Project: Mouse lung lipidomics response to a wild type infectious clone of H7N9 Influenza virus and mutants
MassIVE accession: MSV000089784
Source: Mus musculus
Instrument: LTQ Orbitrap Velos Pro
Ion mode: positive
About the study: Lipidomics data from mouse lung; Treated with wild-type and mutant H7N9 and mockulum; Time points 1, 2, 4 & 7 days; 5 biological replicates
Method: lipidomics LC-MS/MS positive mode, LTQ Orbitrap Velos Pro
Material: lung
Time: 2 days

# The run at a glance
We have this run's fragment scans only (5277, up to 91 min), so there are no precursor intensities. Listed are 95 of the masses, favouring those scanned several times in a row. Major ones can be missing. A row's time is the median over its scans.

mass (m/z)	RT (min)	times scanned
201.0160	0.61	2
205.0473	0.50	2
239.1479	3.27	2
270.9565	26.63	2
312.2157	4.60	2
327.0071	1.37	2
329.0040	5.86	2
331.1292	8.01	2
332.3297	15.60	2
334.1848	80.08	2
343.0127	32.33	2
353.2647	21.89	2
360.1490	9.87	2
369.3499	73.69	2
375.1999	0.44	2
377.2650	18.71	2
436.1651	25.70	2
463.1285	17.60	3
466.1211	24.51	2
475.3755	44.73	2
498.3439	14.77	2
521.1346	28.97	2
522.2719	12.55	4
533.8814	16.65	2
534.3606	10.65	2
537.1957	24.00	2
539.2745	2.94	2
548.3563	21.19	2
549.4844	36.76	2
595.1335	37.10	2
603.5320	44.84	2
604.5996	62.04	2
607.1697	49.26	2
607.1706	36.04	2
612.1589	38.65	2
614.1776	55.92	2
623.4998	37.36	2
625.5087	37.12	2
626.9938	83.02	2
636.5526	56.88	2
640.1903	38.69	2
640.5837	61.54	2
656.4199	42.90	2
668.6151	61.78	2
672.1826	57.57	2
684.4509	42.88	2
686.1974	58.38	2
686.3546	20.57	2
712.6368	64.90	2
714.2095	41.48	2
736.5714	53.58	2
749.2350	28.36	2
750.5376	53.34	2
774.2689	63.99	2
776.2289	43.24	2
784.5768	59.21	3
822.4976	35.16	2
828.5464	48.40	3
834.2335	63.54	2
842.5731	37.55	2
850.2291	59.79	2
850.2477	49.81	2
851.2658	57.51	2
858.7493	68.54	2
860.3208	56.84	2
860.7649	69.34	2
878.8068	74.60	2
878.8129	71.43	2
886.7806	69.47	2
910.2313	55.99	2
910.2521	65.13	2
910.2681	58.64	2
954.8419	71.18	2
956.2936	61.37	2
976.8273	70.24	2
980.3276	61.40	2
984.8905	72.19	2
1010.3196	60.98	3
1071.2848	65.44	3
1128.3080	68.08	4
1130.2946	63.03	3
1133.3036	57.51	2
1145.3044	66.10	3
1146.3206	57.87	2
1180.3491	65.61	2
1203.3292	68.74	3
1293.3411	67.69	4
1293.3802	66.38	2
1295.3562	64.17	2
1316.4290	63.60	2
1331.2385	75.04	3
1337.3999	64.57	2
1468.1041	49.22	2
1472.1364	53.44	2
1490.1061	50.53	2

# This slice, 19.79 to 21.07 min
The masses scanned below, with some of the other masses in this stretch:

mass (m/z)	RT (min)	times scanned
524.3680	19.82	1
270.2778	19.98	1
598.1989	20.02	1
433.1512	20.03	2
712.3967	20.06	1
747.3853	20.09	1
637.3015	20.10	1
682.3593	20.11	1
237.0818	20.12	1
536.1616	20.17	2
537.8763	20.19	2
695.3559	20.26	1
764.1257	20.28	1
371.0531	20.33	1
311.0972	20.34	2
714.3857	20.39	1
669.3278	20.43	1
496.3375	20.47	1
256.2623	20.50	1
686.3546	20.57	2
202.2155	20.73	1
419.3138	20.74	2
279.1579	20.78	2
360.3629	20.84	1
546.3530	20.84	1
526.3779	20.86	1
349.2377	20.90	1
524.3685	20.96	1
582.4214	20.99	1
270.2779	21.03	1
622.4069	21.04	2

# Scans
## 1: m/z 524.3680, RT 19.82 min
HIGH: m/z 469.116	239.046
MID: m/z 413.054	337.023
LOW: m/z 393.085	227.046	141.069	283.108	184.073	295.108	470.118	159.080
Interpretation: Ion formula C26H55NO7P+; adduct and structure open. Some main peaks are unassigned, so the spectrum may be mixed.

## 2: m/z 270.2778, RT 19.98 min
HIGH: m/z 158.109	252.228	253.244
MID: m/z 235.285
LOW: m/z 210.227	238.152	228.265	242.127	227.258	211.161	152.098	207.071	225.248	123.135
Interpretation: Ion formula probably C17H36NO+. Some main peaks are unassigned, so the spectrum may be mixed.

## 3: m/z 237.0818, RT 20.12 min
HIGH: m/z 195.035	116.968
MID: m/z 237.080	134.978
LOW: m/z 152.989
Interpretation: Reads as inorganic or metal-containing ion.

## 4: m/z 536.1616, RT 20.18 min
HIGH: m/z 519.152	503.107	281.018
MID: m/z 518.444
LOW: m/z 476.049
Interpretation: Reads as siloxane background ion. This scan alone may not settle the call.

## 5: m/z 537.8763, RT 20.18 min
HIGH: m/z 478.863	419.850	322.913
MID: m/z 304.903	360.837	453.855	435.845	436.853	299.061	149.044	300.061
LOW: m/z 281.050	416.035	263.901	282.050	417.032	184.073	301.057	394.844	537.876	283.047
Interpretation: Reads as inorganic or metal-containing ion.

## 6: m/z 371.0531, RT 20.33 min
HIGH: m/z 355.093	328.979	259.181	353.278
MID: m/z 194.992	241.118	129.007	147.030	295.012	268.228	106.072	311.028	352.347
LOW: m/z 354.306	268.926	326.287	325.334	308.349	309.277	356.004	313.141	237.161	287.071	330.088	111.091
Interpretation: Reads as metal adduct ion. This scan alone may not settle the call.

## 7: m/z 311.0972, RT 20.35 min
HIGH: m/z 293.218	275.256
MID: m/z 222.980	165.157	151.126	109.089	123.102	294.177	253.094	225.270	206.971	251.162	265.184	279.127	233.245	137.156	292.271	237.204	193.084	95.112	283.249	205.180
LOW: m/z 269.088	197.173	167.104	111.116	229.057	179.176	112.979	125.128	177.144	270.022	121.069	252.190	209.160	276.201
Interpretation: Reads as siloxane background ion. This scan alone may not settle the call.

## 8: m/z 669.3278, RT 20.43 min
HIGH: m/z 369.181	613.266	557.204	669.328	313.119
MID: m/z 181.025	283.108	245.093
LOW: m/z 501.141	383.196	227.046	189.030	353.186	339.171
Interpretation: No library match. Formula candidates: C41H46N2NaO5+ 0.12. Neutral losses: C4H8 to 613.266.

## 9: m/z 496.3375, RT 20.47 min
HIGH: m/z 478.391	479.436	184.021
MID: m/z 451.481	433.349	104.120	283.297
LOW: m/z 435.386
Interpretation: Ion formula C24H51NO7P+; adduct and structure open. This scan alone may not settle the call. Some main peaks are unassigned, so the spectrum may be mixed.

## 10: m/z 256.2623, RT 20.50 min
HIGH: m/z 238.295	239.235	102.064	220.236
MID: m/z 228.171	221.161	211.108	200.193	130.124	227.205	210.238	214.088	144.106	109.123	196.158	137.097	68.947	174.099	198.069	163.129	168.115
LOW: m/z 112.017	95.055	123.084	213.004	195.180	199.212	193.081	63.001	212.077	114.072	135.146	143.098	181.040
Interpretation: Ion formula probably C16H34NO+. Some main peaks are unassigned, so the spectrum may be mixed.

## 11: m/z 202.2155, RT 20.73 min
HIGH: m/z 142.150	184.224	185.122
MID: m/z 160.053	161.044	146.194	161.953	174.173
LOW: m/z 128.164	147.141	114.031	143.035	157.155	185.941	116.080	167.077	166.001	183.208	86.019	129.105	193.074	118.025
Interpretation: Ion formula probably C12H28NO+. Some main peaks are unassigned, so the spectrum may be mixed.

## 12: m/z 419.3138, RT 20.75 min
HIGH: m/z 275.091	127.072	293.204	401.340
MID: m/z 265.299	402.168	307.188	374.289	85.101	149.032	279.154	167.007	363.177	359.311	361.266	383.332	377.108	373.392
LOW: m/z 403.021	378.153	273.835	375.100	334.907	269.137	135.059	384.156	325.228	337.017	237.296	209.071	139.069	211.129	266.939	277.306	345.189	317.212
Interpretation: Ion formula probably C26H43O4+. Some main peaks are unassigned, so the spectrum may be mixed.

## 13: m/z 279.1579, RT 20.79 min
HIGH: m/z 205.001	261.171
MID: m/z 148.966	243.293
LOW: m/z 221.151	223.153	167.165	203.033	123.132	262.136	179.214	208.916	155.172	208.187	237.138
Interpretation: Ion formula C16H23O4+; adduct and structure open. This scan alone may not settle the call. Some main peaks are unassigned, so the spectrum may be mixed.

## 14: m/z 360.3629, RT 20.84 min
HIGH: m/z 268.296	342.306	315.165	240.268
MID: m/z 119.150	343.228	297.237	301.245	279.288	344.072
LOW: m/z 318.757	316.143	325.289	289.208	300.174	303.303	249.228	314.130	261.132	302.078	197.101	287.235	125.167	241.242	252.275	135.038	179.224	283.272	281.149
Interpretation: Ion formula probably C25H46N+. This scan alone may not settle the call.

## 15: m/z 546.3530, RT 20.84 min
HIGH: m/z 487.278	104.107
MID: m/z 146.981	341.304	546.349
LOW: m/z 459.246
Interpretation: [M+Na]+ of LPC 18:0, C26H54NO7P; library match, given at the level the spectrum supports. Branching and the place of the chain on the backbone are not determined.
Peak assignments: 546.349 = C26H54NNaO7P+ precursor; 487.278 = C23H45NaO7P+ (C3H9N lost); 341.304 = C21H41O3+; 146.981 = C2H5NaO4P+; 104.107 = C5H14NO+

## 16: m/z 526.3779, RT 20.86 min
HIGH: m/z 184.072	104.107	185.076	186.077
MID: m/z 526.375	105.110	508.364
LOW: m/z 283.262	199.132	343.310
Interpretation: Ion formula probably C26H55NO7P+. The selected precursor is its M+2 isotope peak.

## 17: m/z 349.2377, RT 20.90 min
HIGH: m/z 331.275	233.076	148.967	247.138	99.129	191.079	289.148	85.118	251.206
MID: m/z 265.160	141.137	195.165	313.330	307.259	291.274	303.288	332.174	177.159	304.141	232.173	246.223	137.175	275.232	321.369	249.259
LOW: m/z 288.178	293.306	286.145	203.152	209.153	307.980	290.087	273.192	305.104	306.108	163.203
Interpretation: Ion formula probably C21H33O4+. This scan alone may not settle the call. Some main peaks are unassigned, so the spectrum may be mixed.

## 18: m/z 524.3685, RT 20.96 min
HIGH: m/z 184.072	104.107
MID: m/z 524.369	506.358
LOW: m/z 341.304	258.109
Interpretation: Level 3: LPC 18:0 | C26H54NO7P | [M+H]+.
Peak assignments: 524.369 = C26H55NO7P+ precursor; 506.358 = C26H53NO6P+ (H2O lost); 184.072 = C5H15NO4P+; 104.107 = C5H14NO+

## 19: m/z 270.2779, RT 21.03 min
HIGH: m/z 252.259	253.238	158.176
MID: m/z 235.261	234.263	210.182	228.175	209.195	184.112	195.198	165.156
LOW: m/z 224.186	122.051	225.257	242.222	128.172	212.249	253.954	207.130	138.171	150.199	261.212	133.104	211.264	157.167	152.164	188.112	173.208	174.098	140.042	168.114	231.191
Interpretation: Ion formula probably C17H36NO+. Some main peaks are unassigned, so the spectrum may be mixed.

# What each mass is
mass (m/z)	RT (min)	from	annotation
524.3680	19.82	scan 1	probably C26H55NO7P+ (the spectrum may be mixed)
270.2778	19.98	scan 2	tentatively C17H36NO+ (the spectrum may be mixed)
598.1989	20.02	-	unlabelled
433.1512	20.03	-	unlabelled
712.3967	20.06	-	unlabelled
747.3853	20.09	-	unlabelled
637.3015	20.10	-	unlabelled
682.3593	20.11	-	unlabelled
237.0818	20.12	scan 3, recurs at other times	probably an inorganic or metal-containing ion (perhaps background, or a peak's tail)
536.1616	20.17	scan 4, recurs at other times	probably a siloxane background ion (perhaps background, or a peak's tail)
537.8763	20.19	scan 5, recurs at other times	probably an inorganic or metal-containing ion (perhaps background, or a peak's tail)
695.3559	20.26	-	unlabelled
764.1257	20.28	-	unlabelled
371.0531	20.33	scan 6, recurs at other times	probably a metal adduct ion (perhaps background, or a peak's tail)
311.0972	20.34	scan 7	probably a siloxane background ion
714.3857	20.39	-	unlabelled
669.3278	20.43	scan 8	unlabelled
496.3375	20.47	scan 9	probably C24H51NO7P+ (the spectrum may be mixed)
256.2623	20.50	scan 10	tentatively C16H34NO+ (the spectrum may be mixed)
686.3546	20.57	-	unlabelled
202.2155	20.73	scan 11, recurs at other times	tentatively C12H28NO+ (the spectrum may be mixed) (perhaps background, or a peak's tail)
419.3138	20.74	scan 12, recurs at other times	tentatively C26H43O4+ (the spectrum may be mixed) (perhaps background, or a peak's tail)
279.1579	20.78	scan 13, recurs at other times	probably C16H23O4+ (the spectrum may be mixed) (perhaps background, or a peak's tail)
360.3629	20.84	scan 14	tentatively C25H46N+
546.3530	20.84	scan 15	putatively LPC 18:0, C26H54NO7P [M+Na]+
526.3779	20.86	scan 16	perhaps an isotope peak of C26H55NO7P+
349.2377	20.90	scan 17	tentatively C21H33O4+ (the spectrum may be mixed)
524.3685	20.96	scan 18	LPC 18:0, C26H54NO7P [M+H]+
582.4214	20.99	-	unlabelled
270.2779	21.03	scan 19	tentatively C17H36NO+ (the spectrum may be mixed)
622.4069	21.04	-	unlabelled